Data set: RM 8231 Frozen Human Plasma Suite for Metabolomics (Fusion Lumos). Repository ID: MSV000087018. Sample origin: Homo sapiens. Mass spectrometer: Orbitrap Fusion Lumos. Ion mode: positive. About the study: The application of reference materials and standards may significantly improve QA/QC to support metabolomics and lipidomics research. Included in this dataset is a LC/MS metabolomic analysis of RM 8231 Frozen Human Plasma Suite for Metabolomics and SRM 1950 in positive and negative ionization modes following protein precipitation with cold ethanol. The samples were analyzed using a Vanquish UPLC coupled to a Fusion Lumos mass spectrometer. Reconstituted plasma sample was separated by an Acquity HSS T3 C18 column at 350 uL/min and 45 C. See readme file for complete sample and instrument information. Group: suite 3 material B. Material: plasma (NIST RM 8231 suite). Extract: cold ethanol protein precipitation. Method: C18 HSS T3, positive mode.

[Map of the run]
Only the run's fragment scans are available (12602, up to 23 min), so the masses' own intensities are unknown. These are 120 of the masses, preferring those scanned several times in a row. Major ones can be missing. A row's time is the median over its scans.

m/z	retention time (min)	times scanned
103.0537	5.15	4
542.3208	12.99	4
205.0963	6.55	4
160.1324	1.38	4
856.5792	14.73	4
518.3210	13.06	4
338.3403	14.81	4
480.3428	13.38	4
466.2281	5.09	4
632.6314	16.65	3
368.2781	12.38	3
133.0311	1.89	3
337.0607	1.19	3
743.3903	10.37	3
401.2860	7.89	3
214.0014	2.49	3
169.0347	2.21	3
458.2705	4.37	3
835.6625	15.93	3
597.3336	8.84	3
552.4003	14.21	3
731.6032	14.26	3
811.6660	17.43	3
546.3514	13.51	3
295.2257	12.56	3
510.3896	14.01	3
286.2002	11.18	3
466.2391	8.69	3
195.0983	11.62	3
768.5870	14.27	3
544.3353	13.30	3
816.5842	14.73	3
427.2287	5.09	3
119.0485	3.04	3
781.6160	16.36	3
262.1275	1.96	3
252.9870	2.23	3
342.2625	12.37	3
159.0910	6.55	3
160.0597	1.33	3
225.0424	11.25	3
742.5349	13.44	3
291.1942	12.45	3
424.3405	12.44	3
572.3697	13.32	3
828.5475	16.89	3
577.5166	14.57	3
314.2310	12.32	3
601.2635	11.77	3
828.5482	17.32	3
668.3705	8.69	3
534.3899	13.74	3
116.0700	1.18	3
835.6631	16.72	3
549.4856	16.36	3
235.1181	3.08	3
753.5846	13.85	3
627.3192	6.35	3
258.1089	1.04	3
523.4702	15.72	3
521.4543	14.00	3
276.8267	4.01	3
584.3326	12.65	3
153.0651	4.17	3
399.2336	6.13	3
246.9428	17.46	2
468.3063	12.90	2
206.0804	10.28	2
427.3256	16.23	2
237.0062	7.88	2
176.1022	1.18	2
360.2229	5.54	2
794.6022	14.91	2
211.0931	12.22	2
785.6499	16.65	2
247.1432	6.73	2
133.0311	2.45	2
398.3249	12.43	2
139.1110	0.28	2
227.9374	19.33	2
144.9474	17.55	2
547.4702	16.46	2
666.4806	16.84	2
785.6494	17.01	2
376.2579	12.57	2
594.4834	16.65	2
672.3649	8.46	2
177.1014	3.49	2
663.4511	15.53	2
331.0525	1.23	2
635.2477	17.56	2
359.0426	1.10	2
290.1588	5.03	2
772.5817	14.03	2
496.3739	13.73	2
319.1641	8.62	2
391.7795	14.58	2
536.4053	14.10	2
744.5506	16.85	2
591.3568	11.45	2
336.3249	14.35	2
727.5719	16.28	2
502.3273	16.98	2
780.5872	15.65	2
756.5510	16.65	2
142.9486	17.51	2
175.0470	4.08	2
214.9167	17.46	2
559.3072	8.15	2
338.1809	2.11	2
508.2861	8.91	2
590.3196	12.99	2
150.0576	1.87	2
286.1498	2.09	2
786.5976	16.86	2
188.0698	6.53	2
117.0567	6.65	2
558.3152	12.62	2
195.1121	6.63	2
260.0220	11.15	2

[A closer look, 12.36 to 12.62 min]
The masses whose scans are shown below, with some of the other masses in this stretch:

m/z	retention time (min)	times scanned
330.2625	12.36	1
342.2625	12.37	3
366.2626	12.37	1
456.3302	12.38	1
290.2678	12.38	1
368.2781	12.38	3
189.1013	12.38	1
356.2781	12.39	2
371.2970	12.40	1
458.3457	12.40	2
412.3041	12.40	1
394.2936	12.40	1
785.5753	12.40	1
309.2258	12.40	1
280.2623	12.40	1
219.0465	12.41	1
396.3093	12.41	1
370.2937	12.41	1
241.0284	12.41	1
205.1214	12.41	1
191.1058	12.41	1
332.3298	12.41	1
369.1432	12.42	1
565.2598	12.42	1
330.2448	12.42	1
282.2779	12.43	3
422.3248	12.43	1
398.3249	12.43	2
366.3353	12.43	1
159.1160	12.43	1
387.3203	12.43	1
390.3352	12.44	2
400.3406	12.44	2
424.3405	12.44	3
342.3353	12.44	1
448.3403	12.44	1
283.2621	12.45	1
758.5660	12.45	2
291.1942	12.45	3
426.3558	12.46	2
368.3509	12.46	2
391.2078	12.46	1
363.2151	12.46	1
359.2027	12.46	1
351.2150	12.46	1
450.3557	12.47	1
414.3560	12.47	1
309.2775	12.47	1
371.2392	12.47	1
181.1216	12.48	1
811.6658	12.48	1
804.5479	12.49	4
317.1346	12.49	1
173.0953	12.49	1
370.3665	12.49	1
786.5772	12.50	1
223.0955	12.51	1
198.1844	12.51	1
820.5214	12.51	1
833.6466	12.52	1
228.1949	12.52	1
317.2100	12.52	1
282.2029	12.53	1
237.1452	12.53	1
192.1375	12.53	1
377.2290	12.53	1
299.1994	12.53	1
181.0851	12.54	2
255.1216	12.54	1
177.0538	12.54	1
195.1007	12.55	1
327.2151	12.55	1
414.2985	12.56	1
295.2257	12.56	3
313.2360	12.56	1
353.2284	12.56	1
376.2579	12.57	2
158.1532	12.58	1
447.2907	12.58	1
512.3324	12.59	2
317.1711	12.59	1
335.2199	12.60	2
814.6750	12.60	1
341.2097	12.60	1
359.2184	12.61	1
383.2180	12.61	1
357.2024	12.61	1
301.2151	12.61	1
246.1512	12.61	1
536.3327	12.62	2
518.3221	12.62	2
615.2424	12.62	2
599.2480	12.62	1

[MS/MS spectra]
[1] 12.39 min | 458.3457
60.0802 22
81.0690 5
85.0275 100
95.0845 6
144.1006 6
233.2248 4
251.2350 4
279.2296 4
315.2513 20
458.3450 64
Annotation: Lipid: CAR 18:1;O2 (C25H47NO6, [M+H]+).
Annotated peaks:
60.0802 C3H10N+
81.0690 C6H9+
85.0275 C4H5O2+
95.0845 C7H11+
144.1006 C7H14NO2+
233.2248 C17H29+
251.2350 C17H31O+
315.2513 C18H35O4+
458.3450 precursor

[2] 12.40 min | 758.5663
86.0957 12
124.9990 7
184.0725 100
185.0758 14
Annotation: phosphatidylcholine; PC 34:2; C42H80NO8P; [M+H]+.
Annotated peaks:
86.0957 C5H12N+
124.9990 C2H6O4P+
184.0725 C5H15NO4P+

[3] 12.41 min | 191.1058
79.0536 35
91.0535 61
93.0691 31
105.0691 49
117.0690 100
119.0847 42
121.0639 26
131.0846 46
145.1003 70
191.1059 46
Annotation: [M+H]+ of C12H14O2; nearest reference CCC=Cc1oc(O)c2c1CCC=C2, or a close isomer.
Annotated peaks:
79.0536 C6H7+
91.0535 C7H7+
93.0691 C7H9+ (loss of C5H6O2)
105.0691 C8H9+ (loss of C4H6O2)
117.0690 C9H9+ (loss of C3H6O2)
119.0847 C9H11+ (loss of C3H4O2)
121.0639 C8H9O+ (loss of C4H6O)
131.0846 C10H11+ (loss of C2H4O2)
145.1003 C11H13+ (loss of CH2O2)
191.1059 precursor

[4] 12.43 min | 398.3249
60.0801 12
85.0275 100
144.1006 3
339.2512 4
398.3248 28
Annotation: acylcarnitine; CAR 16:1; C23H43NO4; [M+H]+.
Annotated peaks:
60.0801 C3H10N+
85.0275 C4H5O2+
398.3248 precursor

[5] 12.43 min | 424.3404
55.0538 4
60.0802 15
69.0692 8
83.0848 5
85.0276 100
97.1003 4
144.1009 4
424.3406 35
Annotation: Ion formula C25H46NO4+; adduct and structure open. Class: Fatty Acyls.
Annotated peaks:
55.0538 C4H7+
60.0802 C3H10N+
69.0692 C5H9+
83.0848 C6H11+
85.0276 C4H5O2+
144.1009 C7H14NO2+
424.3406 precursor

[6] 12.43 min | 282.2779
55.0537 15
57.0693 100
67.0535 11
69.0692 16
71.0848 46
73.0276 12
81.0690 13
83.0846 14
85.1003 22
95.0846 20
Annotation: Ion formula C18H36NO+; adduct and structure open.
Annotated peaks:
55.0537 C4H7+
57.0693 C4H9+
67.0535 C5H7+
69.0692 C5H9+
71.0848 C5H11+
81.0690 C6H9+
83.0846 C6H11+
85.1003 C6H13+
95.0846 C7H11+

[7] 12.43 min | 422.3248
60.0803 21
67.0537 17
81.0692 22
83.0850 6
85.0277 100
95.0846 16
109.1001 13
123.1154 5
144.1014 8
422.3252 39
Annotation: Appears at about the same time as scan 1, and together they fit one molecule, C25H47NO6, as [M+H]+ there and [M+H-2H2O]+ here. That would make the ion C25H44NO4+.
Annotated peaks:
60.0803 C3H10N+
67.0537 C5H7+
81.0692 C6H9+
83.0850 C6H11+
85.0277 C4H5O2+
95.0846 C7H11+
109.1001 C8H13+
123.1154 C9H15+
144.1014 C7H14NO2+
422.3252 precursor

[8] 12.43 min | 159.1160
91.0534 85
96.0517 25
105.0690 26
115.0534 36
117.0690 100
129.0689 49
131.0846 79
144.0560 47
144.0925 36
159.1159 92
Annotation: Ion formula C12H15+; adduct and structure open. Possibly formed in the source.
Annotated peaks:
91.0534 C7H7+ (loss of C5H8)
105.0690 C8H9+ (loss of C4H6)
115.0534 C9H7+ (loss of C3H8)
117.0690 C9H9+ (loss of C3H6)
129.0689 C10H9+ (loss of C2H6)
131.0846 C10H11+ (loss of C2H4)
144.0925 C11H12+•
159.1159 precursor

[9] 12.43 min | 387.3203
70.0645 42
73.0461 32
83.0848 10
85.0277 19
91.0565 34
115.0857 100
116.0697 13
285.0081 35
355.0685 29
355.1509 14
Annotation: Ion formula C21H43N2O4+; adduct and structure open. Another ion of the same compound would help confirm this.
Annotated peaks:
70.0645 C4H8N+
83.0848 C6H11+
85.0277 C4H5O2+
115.0857 C5H11N2O+
116.0697 C5H10NO2+

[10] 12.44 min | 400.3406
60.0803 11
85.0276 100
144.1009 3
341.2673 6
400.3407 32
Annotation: Ion formula C23H46NO4+; adduct and structure open. Class: Fatty Acyls.
Annotated peaks:
60.0803 C3H10N+
85.0276 C4H5O2+
400.3407 precursor

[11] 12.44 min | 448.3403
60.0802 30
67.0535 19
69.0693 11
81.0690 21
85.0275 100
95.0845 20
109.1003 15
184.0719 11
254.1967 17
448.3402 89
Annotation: Level 3: C27H45NO4 | [M+H]+ | CAR 20:4 or isomer. (acylcarnitine).
Annotated peaks:
60.0802 C3H10N+
67.0535 C5H7+
69.0693 C5H9+
81.0690 C6H9+
85.0275 C4H5O2+
95.0845 C7H11+
109.1003 C8H13+
448.3402 precursor

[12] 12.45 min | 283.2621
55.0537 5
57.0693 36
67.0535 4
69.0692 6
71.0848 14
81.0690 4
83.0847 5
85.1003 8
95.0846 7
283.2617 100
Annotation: Ion formula C18H35O2+; adduct and structure open.
Annotated peaks:
55.0537 C4H7+
57.0693 C4H9+
67.0535 C5H7+
69.0692 C5H9+
71.0848 C5H11+
81.0690 C6H9+
83.0847 C6H11+
85.1003 C6H13+
95.0846 C7H11+
283.2617 precursor

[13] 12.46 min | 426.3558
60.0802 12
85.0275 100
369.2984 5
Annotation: Ion formula C25H48NO4+; adduct and structure open. Class: Fatty Acyls.
Annotated peaks:
60.0802 C3H10N+
85.0275 C4H5O2+
369.2984 C22H41O4+ (loss of C3H7N)

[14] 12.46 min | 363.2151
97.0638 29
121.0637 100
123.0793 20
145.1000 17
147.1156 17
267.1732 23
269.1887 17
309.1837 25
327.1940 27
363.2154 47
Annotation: Hydrocortisone, C21H30O5, [M+H]+, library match (level 2). SMILES CC12CCC(=O)C=C1CCC1C2C(O)CC2(C)C1CCC2(O)C(=O)CO. Class: Lipids and lipid-like molecules / Steroids and steroid derivatives.
Annotated peaks:
97.0638 C6H9O+
121.0637 C8H9O+
123.0793 C8H11O+
145.1000 C11H13+
147.1156 C11H15+
267.1732 C19H23O+
269.1887 C19H25O+ (loss of C2H6O4)
327.1940 C21H27O3+ (loss of 2 H2O)
363.2154 precursor

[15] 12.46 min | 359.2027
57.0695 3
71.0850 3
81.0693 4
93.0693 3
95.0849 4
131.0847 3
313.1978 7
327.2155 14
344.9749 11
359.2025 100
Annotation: Fragments with one fitting formula: 131.0847 C10H11+, 95.0849 C7H11+, 93.0693 C7H9+, 81.0693 C6H9+, 71.0850 C5H11+, 57.0695 C4H9+.

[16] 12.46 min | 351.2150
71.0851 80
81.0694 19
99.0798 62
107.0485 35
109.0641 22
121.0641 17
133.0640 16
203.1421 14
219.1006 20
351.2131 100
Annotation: Ion formula C20H31O5+; adduct and structure open.
Annotated peaks:
71.0851 C5H11+
81.0694 C6H9+
99.0798 C6H11O+
107.0485 C7H7O+
109.0641 C7H9O+
121.0641 C8H9O+
133.0640 C9H9O+
203.1421 C14H19O+
219.1006 C13H15O3+
351.2131 precursor

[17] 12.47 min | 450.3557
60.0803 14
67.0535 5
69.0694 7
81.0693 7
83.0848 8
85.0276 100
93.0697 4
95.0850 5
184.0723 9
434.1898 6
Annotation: Ion formula C27H48NO4+; adduct and structure open. Class: Fatty Acyls.
Annotated peaks:
60.0803 C3H10N+
67.0535 C5H7+
69.0694 C5H9+
81.0693 C6H9+
83.0848 C6H11+
85.0276 C4H5O2+
93.0697 C7H9+
95.0850 C7H11+

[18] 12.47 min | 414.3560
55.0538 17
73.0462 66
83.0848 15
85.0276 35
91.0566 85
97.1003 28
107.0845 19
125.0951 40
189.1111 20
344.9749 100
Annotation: Fragments with one fitting formula: 125.0951 C8H13O+, 107.0845 C8H11+, 97.1003 C7H13+, 85.0276 C4H5O2+, 83.0848 C6H11+, 55.0538 C4H7+.

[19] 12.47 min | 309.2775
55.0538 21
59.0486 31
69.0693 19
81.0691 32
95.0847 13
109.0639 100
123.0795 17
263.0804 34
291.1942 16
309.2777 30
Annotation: Ion C20H37O2+, likely [M+H]+ of C20H36O2; structure open.
Annotated peaks:
55.0538 C4H7+
59.0486 C3H7O+
69.0693 C5H9+
81.0691 C6H9+
95.0847 C7H11+
109.0639 C7H9O+
123.0795 C8H11O+
309.2777 precursor

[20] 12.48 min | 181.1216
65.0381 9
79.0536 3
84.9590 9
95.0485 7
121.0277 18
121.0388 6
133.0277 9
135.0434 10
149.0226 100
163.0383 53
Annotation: Ion formula C11H17O2+; adduct and structure open. This scan alone may not settle the call. Much of the strong signal is not assigned to this ion.

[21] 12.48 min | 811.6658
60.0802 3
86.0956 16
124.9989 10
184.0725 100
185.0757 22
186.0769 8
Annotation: Fragments are those of a sphingomyelin. Mass fits SM 42:3;O2, C47H91N2O6P, as [M+H]+.
Annotated peaks:
86.0956 C5H12N+
124.9989 C2H6O4P+
184.0725 C5H15NO4P+

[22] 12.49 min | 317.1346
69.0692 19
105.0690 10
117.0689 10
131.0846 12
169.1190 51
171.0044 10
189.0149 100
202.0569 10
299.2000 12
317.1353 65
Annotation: [M+Na]+ of C16H22O5; a weak lead is Mono(2-ethyl-5-hydroxyhexyl)phthalate, CCC(CCC(C)O)COC(=O)c1ccccc1C(=O)O or something close to it. Class: Benzene and substituted derivatives.
Annotated peaks:
69.0692 C5H9+
105.0690 C8H9+
117.0689 C9H9+
131.0846 C10H11+
169.1190 C8H18NaO2+
189.0149 C8H6NaO4+
317.1353 precursor
Ranked candidates for C16H22O5 [M+Na]+:
Mono(2-ethyl-5-hydroxyhexyl)phthalate, CCC(CCC(C)O)COC(=O)c1ccccc1C(=O)O (22%)
none of these (78%)

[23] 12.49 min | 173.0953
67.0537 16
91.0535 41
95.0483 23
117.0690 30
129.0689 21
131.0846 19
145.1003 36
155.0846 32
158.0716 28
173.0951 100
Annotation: Appears at about the same time as scan 3, and together they fit one molecule, C12H14O2, as [M+H]+ there and [M+H-H2O]+ here. That would make the ion C12H13O+.
Annotated peaks:
67.0537 C5H7+
91.0535 C7H7+ (loss of C5H6O)
95.0483 C6H7O+ (loss of C6H6)
117.0690 C9H9+ (loss of C3H4O)
129.0689 C10H9+ (loss of C2H4O)
131.0846 C10H11+ (loss of C2H2O)
145.1003 C11H13+ (loss of CO)
155.0846 C12H11+ (loss of H2O)
158.0716 C11H10O+•
173.0951 precursor

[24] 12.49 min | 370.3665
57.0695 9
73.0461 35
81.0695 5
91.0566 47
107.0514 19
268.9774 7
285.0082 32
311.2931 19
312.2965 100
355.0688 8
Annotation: Ion formula probably C23H48NO2+. Much of the strong signal is not assigned to this ion.

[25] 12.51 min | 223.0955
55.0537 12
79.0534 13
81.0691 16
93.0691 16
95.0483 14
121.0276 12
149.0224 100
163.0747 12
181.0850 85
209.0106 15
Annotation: Ion formula C12H15O4+; adduct and structure open.
Annotated peaks:
55.0537 C4H7+
79.0534 C6H7+
81.0691 C6H9+
93.0691 C7H9+
95.0483 C6H7O+
121.0276 C7H5O2+
149.0224 C8H5O3+ (loss of C4H10O)
163.0747 C10H11O2+ (loss of C2H4O2)
181.0850 C10H13O3+ (loss of C2H2O)

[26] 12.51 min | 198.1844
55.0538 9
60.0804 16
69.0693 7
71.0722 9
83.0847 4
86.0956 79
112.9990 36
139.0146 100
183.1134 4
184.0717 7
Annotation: Ion formula C12H24NO+; adduct and structure open. This scan alone may not settle the call. Much of the strong signal is not assigned to this ion.

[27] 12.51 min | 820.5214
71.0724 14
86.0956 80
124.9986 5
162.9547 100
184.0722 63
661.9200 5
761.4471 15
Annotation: Neutral losses: C3H9N to 761.4471. Fragments with one fitting formula: 86.0956 C5H12N+.

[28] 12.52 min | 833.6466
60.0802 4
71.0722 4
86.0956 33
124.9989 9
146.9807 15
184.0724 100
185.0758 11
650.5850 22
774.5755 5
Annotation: Appears at about the same time as scan 21, and together they fit one molecule, C47H91N2O6P, as [M+H]+ there and [M+Na]+ here. That would make the ion C47H91N2NaO6P+.
Annotated peaks:
60.0802 C3H10N+
86.0956 C5H12N+
146.9807 C2H5NaO4P+

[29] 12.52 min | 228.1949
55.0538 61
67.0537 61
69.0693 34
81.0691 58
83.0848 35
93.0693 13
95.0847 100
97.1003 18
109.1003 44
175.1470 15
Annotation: Ion formula C13H26NO2+; adduct and structure open.
Annotated peaks:
55.0538 C4H7+
67.0537 C5H7+
69.0693 C5H9+
81.0691 C6H9+
83.0848 C6H11+
93.0693 C7H9+
95.0847 C7H11+
97.1003 C7H13+
109.1003 C8H13+
175.1470 C13H19+ (loss of 2 H2O + NH3)

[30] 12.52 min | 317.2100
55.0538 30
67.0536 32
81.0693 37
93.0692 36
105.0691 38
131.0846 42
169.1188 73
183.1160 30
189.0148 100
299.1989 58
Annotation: Ion formula C20H29O3+; adduct and structure open.
Annotated peaks:
55.0538 C4H7+
67.0536 C5H7+
81.0693 C6H9+
93.0692 C7H9+
105.0691 C8H9+
131.0846 C10H11+
183.1160 C14H15+
299.1989 C20H27O2+ (loss of H2O)
Ranked candidates:
15-deoxy-PGJ2, CCCCCC=CC=C1C(=O)C=CC1CC=CCCCC(=O)O as [M+H]+ (9%)
prostaglandin J2, CCCCCC(O)C=CC1=C(C=CCCCCC(=O)O)CCC1=O as [M+H-H2O]+ (9%)
CCCCCC=CC=C1C(=O)CCC1C=CC(O)CCCC(=O)O as [M+H-H2O]+ (8%)
none of these (74%)

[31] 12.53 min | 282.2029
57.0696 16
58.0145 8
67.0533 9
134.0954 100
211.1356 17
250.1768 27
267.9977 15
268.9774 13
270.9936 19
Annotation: Neutral losses: CH4O to 250.1768. Fragments with one fitting formula: 67.0533 C5H7+, 57.0696 C4H9+.

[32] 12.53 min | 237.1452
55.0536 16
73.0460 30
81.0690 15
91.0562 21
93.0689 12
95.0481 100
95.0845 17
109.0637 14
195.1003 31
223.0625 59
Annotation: Reads as siloxane background ion. This scan alone may not settle the call.

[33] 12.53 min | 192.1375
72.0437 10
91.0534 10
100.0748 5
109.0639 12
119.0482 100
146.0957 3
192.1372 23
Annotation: Level 2: DEET | C12H17NO | [M+H]+ | CCN(CC)C(=O)c1cccc(C)c1. Belongs to Benzene and substituted derivatives.
Annotated peaks:
72.0437 C3H6NO+
91.0534 C7H7+ from *c1cccc(C)c1
100.0748 C5H10NO+ from *C(=O)N(CC)CC
109.0639 C7H9O+ (loss of C5H9N)
119.0482 C8H7O+ from *C(=O)c1cccc(C)c1
192.1372 precursor

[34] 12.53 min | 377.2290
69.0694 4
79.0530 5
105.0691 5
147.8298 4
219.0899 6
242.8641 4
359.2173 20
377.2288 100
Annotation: Ion formula C20H34NaO5+; adduct and structure open. This scan alone may not settle the call.
Annotated peaks:
69.0694 C5H9+
79.0530 C6H7+
105.0691 C8H9+
359.2173 C20H32NaO4+ (loss of H2O)
377.2288 precursor
Ranked candidates for C20H34O5 [M+Na]+:
alprostadil, CCCCCC(O)C=CC1C(O)CC(=O)C1CCCCCCC(=O)O (24%)
none of these (76%)

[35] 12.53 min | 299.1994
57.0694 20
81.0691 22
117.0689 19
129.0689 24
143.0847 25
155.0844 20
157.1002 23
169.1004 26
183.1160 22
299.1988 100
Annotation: Ion formula C20H27O2+; adduct and structure open.
Annotated peaks:
57.0694 C4H9+
81.0691 C6H9+
117.0689 C9H9+
129.0689 C10H9+
143.0847 C11H11+
155.0844 C12H11+
157.1002 C12H13+
169.1004 C13H13+
183.1160 C14H15+
299.1988 precursor

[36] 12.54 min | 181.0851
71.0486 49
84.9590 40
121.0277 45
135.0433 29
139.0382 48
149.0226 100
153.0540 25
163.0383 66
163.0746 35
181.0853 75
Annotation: Ion formula C10H13O3+; adduct and structure open.
Annotated peaks:
71.0486 C4H7O+
121.0277 C7H5O2+ (loss of C3H8O)
135.0433 C8H7O2+ (loss of C2H6O)
139.0382 C7H7O3+ (loss of C3H6)
153.0540 C8H9O3+ (loss of C2H4)
163.0746 C10H11O2+ (loss of H2O)
181.0853 precursor

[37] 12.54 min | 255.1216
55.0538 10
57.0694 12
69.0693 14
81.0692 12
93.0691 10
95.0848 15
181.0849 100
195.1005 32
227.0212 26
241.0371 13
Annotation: Ion formula C13H19O5+; adduct and structure open.
Annotated peaks:
55.0538 C4H7+
57.0694 C4H9+
69.0693 C5H9+
81.0692 C6H9+
93.0691 C7H9+
95.0848 C7H11+
181.0849 C10H13O3+ (loss of C3H6O2)
195.1005 C11H15O3+ (loss of C2H4O2)

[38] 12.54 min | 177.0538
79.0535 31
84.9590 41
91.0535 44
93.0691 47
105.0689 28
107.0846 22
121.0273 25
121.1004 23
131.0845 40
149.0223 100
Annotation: Ion formula C10H9O3+; adduct and structure open. Possibly formed in the source.
Annotated peaks:
79.0535 C6H7+ (loss of C4H2O3)
91.0535 C7H7+ (loss of C3H2O3)
93.0691 C7H9+ (loss of C3O3)
105.0689 C8H9+ (loss of C2O3)
121.0273 C7H5O2+ (loss of C3H4O)
149.0223 C8H5O3+ (loss of C2H4)

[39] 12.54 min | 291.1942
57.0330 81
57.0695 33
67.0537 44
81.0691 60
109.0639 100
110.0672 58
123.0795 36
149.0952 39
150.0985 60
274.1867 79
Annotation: Ion formula C18H27O3+; adduct and structure open.
Annotated peaks:
57.0330 C3H5O+
57.0695 C4H9+
67.0537 C5H7+
81.0691 C6H9+
109.0639 C7H9O+
123.0795 C8H11O+
149.0952 C10H13O+

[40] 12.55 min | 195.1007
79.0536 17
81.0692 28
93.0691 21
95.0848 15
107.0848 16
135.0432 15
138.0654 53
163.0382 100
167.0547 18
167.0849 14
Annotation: Fragments with one fitting formula: 138.0654 C6H8N3O+, 107.0848 C8H11+, 95.0848 C7H11+, 93.0691 C7H9+, 81.0692 C6H9+, 79.0536 C6H7+.

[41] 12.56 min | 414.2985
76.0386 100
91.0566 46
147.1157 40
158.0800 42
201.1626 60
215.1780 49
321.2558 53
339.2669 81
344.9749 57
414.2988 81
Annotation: C26H43NO5, seen as [M+H-2H2O]+. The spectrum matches Glycoursodeoxycholic acid, CC(CCC(=O)NCC(=O)O)C1CCC2C3C(O)CC4CC(O)CCC4(C)C3CCC12C (MSI level 2). Ambiguous: glycodeoxycholic acid (CC(CCC(=O)NCC(=O)O)C1CCC2C3CCC4CC(O)CCC4(C)C3CC(O)C12C) fits too. Class: Steroids and steroid derivatives.
Annotated peaks:
76.0386 C2H6NO2+
147.1157 C11H15+
158.0800 C7H12NO3+
201.1626 C15H21+
215.1780 C16H23+
321.2558 C24H33+ (loss of C2H7NO3)
414.2988 precursor

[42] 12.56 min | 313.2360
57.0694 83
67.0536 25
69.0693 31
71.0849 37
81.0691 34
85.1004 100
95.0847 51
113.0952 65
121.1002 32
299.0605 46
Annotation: Ion formula C18H33O4+; adduct and structure open.
Annotated peaks:
57.0694 C4H9+
67.0536 C5H7+
69.0693 C5H9+
71.0849 C5H11+
81.0691 C6H9+
85.1004 C6H13+
95.0847 C7H11+
113.0952 C7H13O+
121.1002 C9H13+
Ranked candidates for C18H32O4 [M+H]+:
10,12-dioxooctadecanoic acid, CCCCCCC(=O)CC(=O)CCCCCCCCC(=O)O (13%)
none of these (87%)

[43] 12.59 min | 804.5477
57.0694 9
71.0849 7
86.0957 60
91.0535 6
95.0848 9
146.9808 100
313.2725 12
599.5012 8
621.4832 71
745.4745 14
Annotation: Ion C44H80NNaO8P+, likely [M+Na]+ of C44H80NO8P; structure open. Class: Glycerophospholipids.
Annotated peaks:
57.0694 C4H9+
71.0849 C5H11+
86.0957 C5H12N+
91.0535 C7H7+
95.0848 C7H11+
146.9808 C2H5NaO4P+
621.4832 C41H65O4+
745.4745 C41H71NaO8P+ (loss of C3H9N)

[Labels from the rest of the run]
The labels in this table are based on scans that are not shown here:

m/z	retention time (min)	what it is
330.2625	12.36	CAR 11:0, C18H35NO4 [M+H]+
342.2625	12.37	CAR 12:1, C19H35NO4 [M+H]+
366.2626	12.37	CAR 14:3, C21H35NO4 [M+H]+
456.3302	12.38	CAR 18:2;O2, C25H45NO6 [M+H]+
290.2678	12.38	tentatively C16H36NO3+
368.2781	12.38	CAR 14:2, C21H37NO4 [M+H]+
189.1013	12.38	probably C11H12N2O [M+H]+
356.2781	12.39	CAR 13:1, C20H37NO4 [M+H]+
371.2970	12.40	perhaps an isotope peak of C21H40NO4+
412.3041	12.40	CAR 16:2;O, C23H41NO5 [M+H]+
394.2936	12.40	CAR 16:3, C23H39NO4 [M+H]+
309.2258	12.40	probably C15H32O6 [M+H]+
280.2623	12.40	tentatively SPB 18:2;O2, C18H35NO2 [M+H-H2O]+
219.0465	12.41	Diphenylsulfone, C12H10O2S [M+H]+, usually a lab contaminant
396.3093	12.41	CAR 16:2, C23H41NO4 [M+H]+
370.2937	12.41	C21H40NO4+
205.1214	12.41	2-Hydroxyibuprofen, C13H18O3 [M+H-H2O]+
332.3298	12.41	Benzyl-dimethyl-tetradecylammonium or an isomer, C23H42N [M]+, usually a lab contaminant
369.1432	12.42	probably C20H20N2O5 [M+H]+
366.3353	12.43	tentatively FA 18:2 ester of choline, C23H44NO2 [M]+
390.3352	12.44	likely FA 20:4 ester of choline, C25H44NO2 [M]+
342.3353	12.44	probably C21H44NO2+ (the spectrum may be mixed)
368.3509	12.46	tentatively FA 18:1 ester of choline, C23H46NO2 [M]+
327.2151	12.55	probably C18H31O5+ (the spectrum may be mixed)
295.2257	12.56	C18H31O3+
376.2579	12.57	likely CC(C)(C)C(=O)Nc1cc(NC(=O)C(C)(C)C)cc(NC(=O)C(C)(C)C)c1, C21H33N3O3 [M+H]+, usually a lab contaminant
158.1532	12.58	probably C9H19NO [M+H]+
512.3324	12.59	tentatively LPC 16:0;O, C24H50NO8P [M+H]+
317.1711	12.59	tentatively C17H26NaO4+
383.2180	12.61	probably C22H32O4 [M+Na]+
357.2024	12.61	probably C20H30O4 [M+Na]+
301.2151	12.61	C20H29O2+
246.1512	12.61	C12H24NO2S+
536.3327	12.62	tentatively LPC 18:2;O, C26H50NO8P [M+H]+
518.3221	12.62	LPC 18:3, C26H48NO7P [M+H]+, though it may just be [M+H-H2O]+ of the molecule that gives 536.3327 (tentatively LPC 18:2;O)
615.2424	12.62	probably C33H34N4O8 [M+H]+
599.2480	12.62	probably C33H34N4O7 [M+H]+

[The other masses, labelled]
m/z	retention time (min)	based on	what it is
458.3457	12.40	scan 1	CAR 18:1;O2, C25H47NO6 [M+H]+
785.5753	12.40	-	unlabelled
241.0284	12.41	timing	probably [M+Na]+ of the molecule that gives 219.0465 (Diphenylsulfone), usually a lab contaminant
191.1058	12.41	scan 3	tentatively CCC=Cc1oc(O)c2c1CCC=C2 or an isomer, C12H14O2 [M+H]+
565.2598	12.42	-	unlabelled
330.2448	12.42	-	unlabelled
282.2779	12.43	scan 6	C18H36NO+
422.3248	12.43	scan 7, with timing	probably [M+H-2H2O]+ of the molecule that gives 458.3457 (CAR 18:1;O2)
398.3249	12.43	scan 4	CAR 16:1, C23H43NO4 [M+H]+
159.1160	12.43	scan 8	C12H15+
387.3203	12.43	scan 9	probably C21H43N2O4+
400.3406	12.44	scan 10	C23H46NO4+
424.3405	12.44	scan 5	C25H46NO4+
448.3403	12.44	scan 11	tentatively CAR 20:4 or an isomer, C27H45NO4 [M+H]+
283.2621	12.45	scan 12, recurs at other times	C18H35O2+ (perhaps background, or a peak's tail)
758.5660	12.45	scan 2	PC 34:2, C42H80NO8P [M+H]+
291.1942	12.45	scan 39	C18H27O3+
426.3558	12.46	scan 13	C25H48NO4+
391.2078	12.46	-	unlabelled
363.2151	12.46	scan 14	putatively Hydrocortisone, C21H30O5 [M+H]+
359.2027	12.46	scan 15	unlabelled
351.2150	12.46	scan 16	C20H31O5+
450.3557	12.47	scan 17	C27H48NO4+
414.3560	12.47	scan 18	unlabelled
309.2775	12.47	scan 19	probably C20H36O2 [M+H]+
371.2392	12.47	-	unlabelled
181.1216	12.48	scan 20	probably C11H17O2+ (the spectrum may be mixed)
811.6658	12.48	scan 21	SM 42:3;O2, C47H91N2O6P [M+H]+
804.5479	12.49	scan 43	probably C44H80NO8P [M+Na]+
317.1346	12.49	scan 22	tentatively Mono(2-ethyl-5-hydroxyhexyl)phthalate or an isomer, C16H22O5 [M+Na]+, usually a lab contaminant
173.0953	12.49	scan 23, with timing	probably [M+H-H2O]+ of the molecule that gives 191.1058 (tentatively CCC=Cc1oc(O)c2c1CCC=C2 or an isomer)
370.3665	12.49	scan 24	tentatively C23H48NO2+ (the spectrum may be mixed)
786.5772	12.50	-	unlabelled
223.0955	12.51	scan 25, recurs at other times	C12H15O4+ (perhaps background, or a peak's tail)
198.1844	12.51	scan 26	probably C12H24NO+ (the spectrum may be mixed)
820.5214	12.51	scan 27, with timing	probably [M+K]+ of the molecule that gives 804.5479 (C44H80NO8P)
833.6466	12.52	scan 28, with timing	probably [M+Na]+ of the molecule that gives 811.6658 (SM 42:3;O2)
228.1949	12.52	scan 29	C13H26NO2+
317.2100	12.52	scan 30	C20H29O3+
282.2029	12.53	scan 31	unlabelled
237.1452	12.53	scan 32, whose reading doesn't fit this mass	unlabelled
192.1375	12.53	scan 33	putatively DEET, C12H17NO [M+H]+
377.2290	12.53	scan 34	probably C20H34NaO5+
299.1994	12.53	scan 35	C20H27O2+
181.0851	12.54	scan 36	C10H13O3+
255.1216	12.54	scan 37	C13H19O5+
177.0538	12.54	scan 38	C10H9O3+
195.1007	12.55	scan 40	unlabelled
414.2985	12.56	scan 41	putatively Glycoursodeoxycholic acid or an isomer, C26H43NO5 [M+H-2H2O]+
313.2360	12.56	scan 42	C18H33O4+
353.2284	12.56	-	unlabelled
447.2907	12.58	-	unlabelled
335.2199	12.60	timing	probably [M+H]+ of the molecule that gives 357.2024 (C20H30O4)
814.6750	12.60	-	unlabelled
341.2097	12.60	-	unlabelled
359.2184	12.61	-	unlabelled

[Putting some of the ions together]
- At 12.40 min, 2 masses probably come from one molecule, CAR 18:1;O2 (C25H47NO6): 458.3457 [M+H]+ and 422.3248 [M+H-2H2O]+.
- At 12.41 min, 2 masses probably come from one molecule, Diphenylsulfone (C12H10O2S), usually a lab contaminant: 219.0465 [M+H]+ and 241.0284 [M+Na]+.
- At 12.41 min, 2 masses probably come from one molecule, tentatively CCC=Cc1oc(O)c2c1CCC=C2 or an isomer (C12H14O2): 191.1058 [M+H]+ and 173.0953 [M+H-H2O]+.
- At 12.48 min, 2 masses probably come from one molecule, SM 42:3;O2 (C47H91N2O6P): 811.6658 [M+H]+ and 833.6466 [M+Na]+.
- At 12.49 min, 2 masses probably come from one molecule, C44H80NO8P: 804.5479 [M+Na]+ and 820.5214 [M+K]+.
- At 12.61 min, 2 masses probably come from one molecule, C20H30O4: 357.2024 [M+Na]+ and 335.2199 [M+H]+.